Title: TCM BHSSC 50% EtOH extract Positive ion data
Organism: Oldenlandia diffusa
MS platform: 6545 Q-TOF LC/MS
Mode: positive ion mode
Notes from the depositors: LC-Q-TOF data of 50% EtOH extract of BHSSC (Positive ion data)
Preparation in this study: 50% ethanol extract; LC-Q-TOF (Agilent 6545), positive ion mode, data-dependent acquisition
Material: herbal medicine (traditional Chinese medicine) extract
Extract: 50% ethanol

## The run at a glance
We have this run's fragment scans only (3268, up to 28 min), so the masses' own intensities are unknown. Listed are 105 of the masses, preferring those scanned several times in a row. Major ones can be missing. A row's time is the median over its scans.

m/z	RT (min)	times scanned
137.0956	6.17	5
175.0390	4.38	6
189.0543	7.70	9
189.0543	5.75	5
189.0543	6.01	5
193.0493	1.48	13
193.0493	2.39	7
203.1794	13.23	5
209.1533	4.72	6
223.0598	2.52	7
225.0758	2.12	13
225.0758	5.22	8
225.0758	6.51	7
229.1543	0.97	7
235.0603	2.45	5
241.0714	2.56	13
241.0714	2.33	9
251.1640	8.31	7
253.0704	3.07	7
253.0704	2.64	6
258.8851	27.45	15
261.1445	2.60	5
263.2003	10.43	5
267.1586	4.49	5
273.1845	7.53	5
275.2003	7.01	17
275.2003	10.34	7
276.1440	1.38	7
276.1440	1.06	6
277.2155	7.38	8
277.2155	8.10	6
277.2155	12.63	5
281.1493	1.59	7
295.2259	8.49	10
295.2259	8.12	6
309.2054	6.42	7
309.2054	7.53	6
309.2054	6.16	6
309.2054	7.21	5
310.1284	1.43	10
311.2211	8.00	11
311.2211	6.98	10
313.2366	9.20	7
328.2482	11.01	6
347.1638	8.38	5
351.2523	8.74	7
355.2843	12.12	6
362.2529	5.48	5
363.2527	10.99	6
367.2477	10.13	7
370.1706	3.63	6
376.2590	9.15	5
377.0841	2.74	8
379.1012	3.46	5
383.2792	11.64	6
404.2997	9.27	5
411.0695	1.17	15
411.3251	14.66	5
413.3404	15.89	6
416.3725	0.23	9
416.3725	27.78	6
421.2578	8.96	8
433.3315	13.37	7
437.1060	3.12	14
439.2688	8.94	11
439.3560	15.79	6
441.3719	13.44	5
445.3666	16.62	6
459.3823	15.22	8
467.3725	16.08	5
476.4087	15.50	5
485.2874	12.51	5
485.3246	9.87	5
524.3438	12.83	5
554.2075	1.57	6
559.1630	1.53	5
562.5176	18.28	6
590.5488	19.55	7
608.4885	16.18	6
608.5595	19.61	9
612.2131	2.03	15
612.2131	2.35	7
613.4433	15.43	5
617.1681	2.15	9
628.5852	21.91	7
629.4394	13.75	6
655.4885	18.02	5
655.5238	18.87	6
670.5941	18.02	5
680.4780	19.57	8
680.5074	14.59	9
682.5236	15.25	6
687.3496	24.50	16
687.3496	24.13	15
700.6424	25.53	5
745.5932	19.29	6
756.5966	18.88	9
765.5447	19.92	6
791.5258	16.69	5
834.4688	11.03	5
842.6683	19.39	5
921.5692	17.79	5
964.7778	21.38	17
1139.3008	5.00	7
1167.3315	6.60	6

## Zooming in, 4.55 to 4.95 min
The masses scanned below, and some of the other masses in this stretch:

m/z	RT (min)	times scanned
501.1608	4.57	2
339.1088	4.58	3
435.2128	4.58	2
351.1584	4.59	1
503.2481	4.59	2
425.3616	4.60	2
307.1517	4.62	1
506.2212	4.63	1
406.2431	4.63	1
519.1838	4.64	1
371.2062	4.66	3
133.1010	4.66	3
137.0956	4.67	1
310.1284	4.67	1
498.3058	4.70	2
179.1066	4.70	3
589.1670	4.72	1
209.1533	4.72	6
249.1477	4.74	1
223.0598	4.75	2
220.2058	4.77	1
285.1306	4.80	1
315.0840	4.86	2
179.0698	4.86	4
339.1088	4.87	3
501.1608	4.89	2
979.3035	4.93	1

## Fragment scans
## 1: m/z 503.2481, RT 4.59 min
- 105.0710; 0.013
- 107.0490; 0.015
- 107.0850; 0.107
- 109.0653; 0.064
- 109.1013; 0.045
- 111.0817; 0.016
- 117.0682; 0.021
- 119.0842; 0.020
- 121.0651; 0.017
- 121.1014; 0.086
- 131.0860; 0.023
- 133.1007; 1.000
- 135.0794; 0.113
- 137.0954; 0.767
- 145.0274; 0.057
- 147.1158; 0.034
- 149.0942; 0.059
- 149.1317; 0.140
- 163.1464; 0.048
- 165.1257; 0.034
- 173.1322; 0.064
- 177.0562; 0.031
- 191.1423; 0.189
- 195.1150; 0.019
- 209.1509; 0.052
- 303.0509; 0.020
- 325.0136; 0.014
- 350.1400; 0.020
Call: Composition C24H39O11+; not identified further. (p = 1.00). Likely class: Fatty Acyls.
Annotated peaks: 107.0850 C8H11+; 109.1013 C8H13+; 135.0794 C9H11O+; 137.0954 C9H13O+; 145.0274 C9H5O2+; 149.1317 C11H17+; 163.1464 C12H19+; 173.1322 C13H17+; 191.1423 C13H19O+

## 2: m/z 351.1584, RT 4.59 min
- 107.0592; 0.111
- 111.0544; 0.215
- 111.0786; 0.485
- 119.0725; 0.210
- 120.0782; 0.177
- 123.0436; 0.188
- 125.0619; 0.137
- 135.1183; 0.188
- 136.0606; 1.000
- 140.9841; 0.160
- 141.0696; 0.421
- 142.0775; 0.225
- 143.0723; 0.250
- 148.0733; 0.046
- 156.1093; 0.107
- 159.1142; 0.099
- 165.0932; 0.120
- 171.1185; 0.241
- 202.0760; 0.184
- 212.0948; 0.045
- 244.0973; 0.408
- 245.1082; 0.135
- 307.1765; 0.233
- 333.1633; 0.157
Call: Small ions: 141.0696 C11H9+, 123.0436 C7H7O2+, 111.0544 C5H7N2O+, 107.0592 C6H7N2+. Formula: undetermined. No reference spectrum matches.

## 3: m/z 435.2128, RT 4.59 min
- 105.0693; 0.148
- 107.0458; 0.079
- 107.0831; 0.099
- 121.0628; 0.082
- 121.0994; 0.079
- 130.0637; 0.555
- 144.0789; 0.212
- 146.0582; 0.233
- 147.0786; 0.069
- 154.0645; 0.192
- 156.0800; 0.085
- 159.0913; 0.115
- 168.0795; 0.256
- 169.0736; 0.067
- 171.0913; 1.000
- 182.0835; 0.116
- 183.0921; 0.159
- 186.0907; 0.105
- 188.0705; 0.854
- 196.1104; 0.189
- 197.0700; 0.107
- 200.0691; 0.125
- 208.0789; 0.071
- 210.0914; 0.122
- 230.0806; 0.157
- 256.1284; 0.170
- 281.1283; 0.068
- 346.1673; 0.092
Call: Small ions: 171.0913 C11H11N2+, 159.0913 C10H11N2+, 156.0800 C11H10N+, 105.0693 C8H9+. Formula: undetermined. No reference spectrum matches.

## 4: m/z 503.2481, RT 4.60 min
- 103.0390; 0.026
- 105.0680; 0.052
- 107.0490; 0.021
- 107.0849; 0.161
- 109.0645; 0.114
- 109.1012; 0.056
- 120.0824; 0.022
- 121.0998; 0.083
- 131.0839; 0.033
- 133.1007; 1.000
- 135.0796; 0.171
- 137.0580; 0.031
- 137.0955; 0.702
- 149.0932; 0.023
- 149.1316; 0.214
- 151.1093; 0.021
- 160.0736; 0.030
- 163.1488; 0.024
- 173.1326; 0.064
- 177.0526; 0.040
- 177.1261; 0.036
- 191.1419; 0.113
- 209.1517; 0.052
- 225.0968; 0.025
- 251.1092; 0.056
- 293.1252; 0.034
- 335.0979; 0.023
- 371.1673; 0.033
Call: C24H39O11+; most likely C24H38O11 as [M+H]+. No structure assigned. (p = 0.95). Likely class: Fatty Acyls.
Possible structures for C24H38O11 [M+H]+ (probability): Eriojaposide A, CC1=CC(=O)CC(C)(C)C1C=CC(C)OC1OC(COC2OCC(O)C(O)C2O)C(O)C(O)C1O 0.27; CC1=CC(=O)CC(C)(C)C1C=CC(C)OC1OC(COC2OC(CO)C(O)C2O)C(O)C(O)C1O 0.10; 3-Oxo-alpha-ionol 9-[apiosyl-(1->6)-glucoside], CC1=CC(=O)CC(C)(C)C1C=CC(C)OC1OC(COC2OCC(O)(CO)C2O)C(O)C(O)C1O 0.08; something else 0.55
Annotated peaks: 107.0849 C8H11+; 109.0645 C7H9O+; 109.1012 C8H13+; 135.0796 C9H11O+; 137.0955 C9H13O+; 149.1316 C11H17+; 191.1419 C13H19O+; 209.1517 C13H21O2+

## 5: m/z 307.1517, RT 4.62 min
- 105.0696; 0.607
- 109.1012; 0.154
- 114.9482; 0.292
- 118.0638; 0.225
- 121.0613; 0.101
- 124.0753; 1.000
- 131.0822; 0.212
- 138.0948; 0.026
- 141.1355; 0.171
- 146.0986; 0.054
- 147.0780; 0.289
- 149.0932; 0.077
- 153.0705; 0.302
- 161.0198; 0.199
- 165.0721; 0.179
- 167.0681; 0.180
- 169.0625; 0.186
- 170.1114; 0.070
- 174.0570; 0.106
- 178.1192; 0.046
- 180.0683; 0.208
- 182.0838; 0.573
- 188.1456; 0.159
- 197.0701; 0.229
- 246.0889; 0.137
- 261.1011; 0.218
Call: Tentative composition C15H24NaO5+. This ion alone may not settle the call. Some main peaks are unassigned, so the spectrum may be mixed.

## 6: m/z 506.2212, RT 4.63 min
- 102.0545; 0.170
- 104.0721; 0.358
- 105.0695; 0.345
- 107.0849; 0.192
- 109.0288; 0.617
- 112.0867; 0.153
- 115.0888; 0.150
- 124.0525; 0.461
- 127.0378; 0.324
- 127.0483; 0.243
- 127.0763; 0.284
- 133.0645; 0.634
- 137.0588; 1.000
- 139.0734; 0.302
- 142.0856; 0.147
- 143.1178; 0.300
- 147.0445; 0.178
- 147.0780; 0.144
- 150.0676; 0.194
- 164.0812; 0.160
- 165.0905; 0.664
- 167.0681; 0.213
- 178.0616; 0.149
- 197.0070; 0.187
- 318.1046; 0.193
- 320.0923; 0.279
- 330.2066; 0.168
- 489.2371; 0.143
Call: Tentative composition C22H36NO12+. (p = 0.85).
Annotated peaks: 105.0695 C8H9+; 107.0849 C8H11+; 109.0288 C6H5O2+; 127.0378 C6H7O3+; 133.0645 C9H9O+; 137.0588 C8H9O2+; 150.0676 C9H10O2+•; 165.0905 C10H13O2+; 178.0616 C10H10O3+•; 197.0070 C8H5O6+

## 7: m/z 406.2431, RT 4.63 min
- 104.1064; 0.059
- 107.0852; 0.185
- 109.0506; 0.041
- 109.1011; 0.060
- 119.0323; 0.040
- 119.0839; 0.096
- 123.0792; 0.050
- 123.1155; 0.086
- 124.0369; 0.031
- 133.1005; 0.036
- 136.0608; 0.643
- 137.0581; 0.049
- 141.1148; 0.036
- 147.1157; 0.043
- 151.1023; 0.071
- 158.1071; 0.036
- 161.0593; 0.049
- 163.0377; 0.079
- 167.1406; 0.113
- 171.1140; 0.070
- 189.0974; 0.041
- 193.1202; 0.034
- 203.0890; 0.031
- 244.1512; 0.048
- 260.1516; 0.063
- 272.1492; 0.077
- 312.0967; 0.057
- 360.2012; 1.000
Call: Precursor loses C2H6O to 360.2012. Small ions: 136.0608 C5H6N5+, 109.1011 C8H13+, 107.0852 C8H11+, 104.1064 C5H14NO+. Possible markers: 136.0608 (protonated adenine). Formula: undetermined. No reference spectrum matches.

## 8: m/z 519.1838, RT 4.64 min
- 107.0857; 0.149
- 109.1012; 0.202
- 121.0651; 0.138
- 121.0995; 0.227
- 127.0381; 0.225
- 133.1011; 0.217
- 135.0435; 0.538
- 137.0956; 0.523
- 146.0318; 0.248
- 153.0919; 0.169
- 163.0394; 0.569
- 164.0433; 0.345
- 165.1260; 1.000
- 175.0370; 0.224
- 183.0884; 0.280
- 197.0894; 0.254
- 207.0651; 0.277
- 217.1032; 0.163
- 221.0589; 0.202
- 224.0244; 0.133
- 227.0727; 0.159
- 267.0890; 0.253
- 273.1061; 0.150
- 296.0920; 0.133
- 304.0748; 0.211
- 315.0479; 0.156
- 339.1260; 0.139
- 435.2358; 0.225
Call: Small ions: 137.0956 C9H13O+, 127.0381 C6H7O3+, 109.1012 C8H13+. Formula: undetermined. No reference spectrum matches.

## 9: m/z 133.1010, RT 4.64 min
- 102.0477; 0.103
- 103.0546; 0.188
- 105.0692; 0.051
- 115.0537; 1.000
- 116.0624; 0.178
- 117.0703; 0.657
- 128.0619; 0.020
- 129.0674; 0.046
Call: Composition C10H13+; not identified further. Possibly formed in the source.

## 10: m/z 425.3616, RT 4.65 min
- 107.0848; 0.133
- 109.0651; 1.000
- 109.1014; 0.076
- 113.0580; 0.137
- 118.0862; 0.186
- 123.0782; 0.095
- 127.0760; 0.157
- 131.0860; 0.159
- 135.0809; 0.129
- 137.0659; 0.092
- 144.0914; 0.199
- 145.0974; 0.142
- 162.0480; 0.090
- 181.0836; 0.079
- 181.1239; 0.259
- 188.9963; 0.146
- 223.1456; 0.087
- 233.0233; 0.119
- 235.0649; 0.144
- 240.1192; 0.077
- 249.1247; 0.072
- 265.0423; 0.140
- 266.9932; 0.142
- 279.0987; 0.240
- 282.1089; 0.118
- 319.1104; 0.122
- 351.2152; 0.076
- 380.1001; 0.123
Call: Tentative composition C26H49O4+.

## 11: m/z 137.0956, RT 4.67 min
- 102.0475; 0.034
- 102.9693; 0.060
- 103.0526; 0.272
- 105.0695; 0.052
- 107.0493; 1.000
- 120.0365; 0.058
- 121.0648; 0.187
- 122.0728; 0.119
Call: C9H13O+; most likely C9H12O as [M+H]+. No structure assigned. (p = 0.94).
Possible structures for C9H12O [M+H]+ (probability): 2,3,6-Trimethylphenol, Cc1ccc(C)c(O)c1C 0.10; Mesitol, Cc1cc(C)c(O)c(C)c1 0.10; 3,4,5-trimethylphenol, Cc1cc(O)cc(C)c1C 0.05; 2,4-Dimethylanisole, COc1ccc(C)cc1C 0.04; 2,3,5-trimethylphenol, Cc1cc(C)c(C)c(O)c1 0.03; something else 0.68
Annotated peaks: 105.0695 C8H9+ (CH4O lost); 107.0493 C7H7O+ (C2H6 lost); 121.0648 C8H9O+ (CH4 lost); 122.0728 C8H10O+•

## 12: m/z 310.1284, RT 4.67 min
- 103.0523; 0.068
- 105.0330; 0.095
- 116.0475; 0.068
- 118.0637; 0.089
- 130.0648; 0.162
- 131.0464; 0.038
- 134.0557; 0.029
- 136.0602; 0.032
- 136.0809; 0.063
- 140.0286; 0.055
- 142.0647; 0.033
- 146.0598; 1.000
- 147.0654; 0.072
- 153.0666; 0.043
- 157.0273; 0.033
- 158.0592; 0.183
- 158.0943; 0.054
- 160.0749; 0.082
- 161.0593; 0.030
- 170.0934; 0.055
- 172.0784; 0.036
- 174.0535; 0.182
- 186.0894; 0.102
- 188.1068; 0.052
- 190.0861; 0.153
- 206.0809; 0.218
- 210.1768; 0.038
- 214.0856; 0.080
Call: Tentative composition C15H20NO6+. (p = 0.54).
Annotated peaks: 105.0330 C7H5O+; 118.0637 C8H8N+; 130.0648 C9H8N+; 146.0598 C9H8NO+; 158.0592 C10H8NO+; 160.0749 C10H10NO+; 174.0535 C10H8NO2+; 188.1068 C12H14NO+; 190.0861 C11H12NO2+; 206.0809 C11H12NO3+; 214.0856 C13H12NO2+

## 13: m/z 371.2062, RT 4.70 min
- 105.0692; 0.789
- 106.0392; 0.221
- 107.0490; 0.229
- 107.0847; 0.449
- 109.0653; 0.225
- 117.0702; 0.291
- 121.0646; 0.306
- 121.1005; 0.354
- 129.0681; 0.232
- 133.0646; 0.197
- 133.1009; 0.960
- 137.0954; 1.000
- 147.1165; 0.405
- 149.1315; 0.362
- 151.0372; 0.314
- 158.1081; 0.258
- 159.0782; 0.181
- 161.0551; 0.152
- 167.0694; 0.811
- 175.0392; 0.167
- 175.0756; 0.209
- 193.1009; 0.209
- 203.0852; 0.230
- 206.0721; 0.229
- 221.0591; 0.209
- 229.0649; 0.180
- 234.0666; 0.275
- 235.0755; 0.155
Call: Tentative composition C19H31O7+. (p = 0.57).
Annotated peaks: 105.0692 C8H9+; 107.0490 C7H7O+; 107.0847 C8H11+; 117.0702 C9H9+; 121.0646 C8H9O+; 133.0646 C9H9O+; 137.0954 C9H13O+; 147.1165 C11H15+; 149.1315 C11H17+; 158.1081 C12H14+•; 167.0694 C9H11O3+; 193.1009 C15H13+; 203.0852 C16H11+

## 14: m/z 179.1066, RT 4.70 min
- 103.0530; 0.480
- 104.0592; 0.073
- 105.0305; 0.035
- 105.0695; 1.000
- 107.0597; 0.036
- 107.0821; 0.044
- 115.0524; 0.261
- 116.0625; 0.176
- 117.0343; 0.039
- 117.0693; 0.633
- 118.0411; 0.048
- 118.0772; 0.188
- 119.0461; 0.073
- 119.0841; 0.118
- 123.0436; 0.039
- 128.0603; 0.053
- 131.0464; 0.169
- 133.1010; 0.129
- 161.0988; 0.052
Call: C11H15O2+; most likely C11H14O2 as [M+H]+. No structure assigned. (p = 0.97).
Annotated peaks: 103.0530 C8H7+ (C3H8O2 lost); 105.0695 C8H9+ (C3H6O2 lost); 117.0693 C9H9+ (C2H6O2 lost); 118.0772 C9H10+•; 119.0841 C9H11+ (C2H4O2 lost)

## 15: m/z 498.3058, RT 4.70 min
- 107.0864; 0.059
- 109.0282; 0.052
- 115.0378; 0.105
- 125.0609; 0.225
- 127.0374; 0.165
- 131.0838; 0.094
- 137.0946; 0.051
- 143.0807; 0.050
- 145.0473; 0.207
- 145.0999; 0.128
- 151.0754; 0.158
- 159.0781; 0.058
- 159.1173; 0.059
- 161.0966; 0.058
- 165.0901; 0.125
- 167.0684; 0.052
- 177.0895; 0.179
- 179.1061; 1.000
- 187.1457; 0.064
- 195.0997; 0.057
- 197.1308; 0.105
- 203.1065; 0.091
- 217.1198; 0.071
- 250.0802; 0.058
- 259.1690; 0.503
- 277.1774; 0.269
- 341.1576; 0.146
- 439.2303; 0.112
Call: Precursor loses C3H9N to 439.2303. Small ions: 145.0999 C11H13+, 143.0807 C6H11N2O2+, 115.0378 C5H7O3+, 109.0282 C6H5O2+. Formula: undetermined. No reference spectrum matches.

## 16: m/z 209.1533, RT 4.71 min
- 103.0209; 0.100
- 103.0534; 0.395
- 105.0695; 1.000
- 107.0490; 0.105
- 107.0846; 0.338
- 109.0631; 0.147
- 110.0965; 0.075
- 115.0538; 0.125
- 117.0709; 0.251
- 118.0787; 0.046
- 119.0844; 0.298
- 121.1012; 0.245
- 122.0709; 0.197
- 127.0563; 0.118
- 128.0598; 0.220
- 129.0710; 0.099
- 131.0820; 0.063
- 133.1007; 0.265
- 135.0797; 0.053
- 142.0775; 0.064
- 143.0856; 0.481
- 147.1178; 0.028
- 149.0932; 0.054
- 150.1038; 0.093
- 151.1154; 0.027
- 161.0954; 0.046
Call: C13H21O2+; most likely C13H20O2 as [M+H]+. No structure assigned. (p = 0.89).
Annotated peaks: 103.0534 C8H7+; 105.0695 C8H9+; 107.0490 C7H7O+; 107.0846 C8H11+; 119.0844 C9H11+ (C4H10O2 lost); 135.0797 C9H11O+ (C4H10O lost); 143.0856 C11H11+; 161.0954 C11H13O+

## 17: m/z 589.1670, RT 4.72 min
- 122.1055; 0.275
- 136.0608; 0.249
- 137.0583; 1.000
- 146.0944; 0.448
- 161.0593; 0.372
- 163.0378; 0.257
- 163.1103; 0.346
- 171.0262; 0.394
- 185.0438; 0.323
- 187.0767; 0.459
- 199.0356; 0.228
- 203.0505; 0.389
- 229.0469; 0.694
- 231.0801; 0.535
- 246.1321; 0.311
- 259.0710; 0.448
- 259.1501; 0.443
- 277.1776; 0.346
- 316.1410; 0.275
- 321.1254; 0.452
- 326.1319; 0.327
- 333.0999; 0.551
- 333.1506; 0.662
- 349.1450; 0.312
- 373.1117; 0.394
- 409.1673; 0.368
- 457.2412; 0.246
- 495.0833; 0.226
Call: Tentative composition C27H34KO12+. This ion alone may not settle the call. (p = 0.60).
Annotated peaks: 137.0583 C8H9O2+; 161.0593 C10H9O2+; 163.0378 C9H7O3+; 163.1103 C11H15O+; 185.0438 C8H9O5+; 199.0356 C7H12KO4+; 229.0469 C8H14KO5+; 231.0801 C17H11O+; 259.0710 C13H16KO3+; 277.1776 C17H25O3+; 316.1410 C17H25KO3+•; 321.1254 C24H17O+; 333.0999 C10H21O12+; 373.1117 C16H21O10+; 409.1673 C17H29O11+

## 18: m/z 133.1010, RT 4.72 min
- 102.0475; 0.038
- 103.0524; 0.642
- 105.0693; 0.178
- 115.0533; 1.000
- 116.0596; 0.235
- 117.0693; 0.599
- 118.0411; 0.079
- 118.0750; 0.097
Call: Composition C10H13+; not identified further. Possibly formed in the source. Some main peaks are unassigned, so the spectrum may be mixed.

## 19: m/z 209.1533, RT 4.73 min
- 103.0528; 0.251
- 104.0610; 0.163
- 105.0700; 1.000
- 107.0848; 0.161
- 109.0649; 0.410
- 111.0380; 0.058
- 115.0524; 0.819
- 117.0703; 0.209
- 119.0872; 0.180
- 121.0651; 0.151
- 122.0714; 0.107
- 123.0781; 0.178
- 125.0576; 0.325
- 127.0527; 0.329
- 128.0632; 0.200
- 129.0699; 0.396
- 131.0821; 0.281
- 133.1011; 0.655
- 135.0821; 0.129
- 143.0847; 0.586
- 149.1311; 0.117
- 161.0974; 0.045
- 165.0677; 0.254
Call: C13H21O2+; most likely C13H20O2 as [M+H]+. No structure assigned. (p = 0.90).
Annotated peaks: 103.0528 C8H7+; 104.0610 C8H8+•; 105.0700 C8H9+; 107.0848 C8H11+; 109.0649 C7H9O+; 121.0651 C8H9O+ (C5H12O lost); 122.0714 C8H10O+•; 129.0699 C10H9+; 143.0847 C11H11+; 149.1311 C11H17+ (C2H4O2 lost)

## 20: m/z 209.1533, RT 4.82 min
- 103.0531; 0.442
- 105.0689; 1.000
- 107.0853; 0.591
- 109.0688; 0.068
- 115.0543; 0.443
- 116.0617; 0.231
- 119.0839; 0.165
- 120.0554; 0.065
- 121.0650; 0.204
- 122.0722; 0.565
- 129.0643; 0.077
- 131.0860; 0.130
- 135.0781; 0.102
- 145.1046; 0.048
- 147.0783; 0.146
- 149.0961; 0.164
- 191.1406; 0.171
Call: C13H21O2+; most likely C13H20O2 as [M+H]+. No structure assigned. (p = 0.92).
Annotated peaks: 103.0531 C8H7+; 105.0689 C8H9+; 107.0853 C8H11+; 121.0650 C8H9O+ (C5H12O lost); 122.0722 C8H10O+•; 149.0961 C10H13O+ (C3H8O lost)

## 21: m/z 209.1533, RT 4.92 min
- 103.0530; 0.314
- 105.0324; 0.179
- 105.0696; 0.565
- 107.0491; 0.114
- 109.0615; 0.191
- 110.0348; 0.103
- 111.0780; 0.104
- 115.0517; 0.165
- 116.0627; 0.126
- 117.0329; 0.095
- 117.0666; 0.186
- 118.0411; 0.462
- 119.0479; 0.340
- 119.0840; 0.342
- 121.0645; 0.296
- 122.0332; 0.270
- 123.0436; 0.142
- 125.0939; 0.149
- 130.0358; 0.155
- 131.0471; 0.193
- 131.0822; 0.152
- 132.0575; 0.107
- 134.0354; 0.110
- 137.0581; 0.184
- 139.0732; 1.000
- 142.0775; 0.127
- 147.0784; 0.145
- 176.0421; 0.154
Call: Tentative composition C13H21O2+. Some main peaks are unassigned, so the spectrum may be mixed.

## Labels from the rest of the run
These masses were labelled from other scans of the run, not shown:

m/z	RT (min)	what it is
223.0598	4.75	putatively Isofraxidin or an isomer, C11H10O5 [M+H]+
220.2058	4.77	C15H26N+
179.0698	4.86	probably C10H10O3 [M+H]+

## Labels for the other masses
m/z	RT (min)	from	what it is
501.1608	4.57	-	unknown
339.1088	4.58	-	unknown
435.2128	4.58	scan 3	unknown
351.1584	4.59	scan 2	unknown
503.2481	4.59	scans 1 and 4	probably C24H38O11 [M+H]+
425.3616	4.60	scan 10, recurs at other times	tentatively C26H49O4+ (perhaps background, or a peak's tail)
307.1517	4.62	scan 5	tentatively C15H24NaO5+ (the spectrum may be mixed)
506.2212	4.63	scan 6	tentatively C22H36NO12+
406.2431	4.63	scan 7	unknown
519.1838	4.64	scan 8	unknown
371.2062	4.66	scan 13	tentatively C19H31O7+
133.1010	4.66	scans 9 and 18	probably C10H13+
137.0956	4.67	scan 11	probably C9H12O [M+H]+
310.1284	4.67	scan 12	tentatively C15H20NO6+
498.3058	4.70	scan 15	unknown
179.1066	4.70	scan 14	probably C11H14O2 [M+H]+
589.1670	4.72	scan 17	tentatively C27H34KO12+
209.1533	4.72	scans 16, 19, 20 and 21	probably C13H20O2 [M+H]+
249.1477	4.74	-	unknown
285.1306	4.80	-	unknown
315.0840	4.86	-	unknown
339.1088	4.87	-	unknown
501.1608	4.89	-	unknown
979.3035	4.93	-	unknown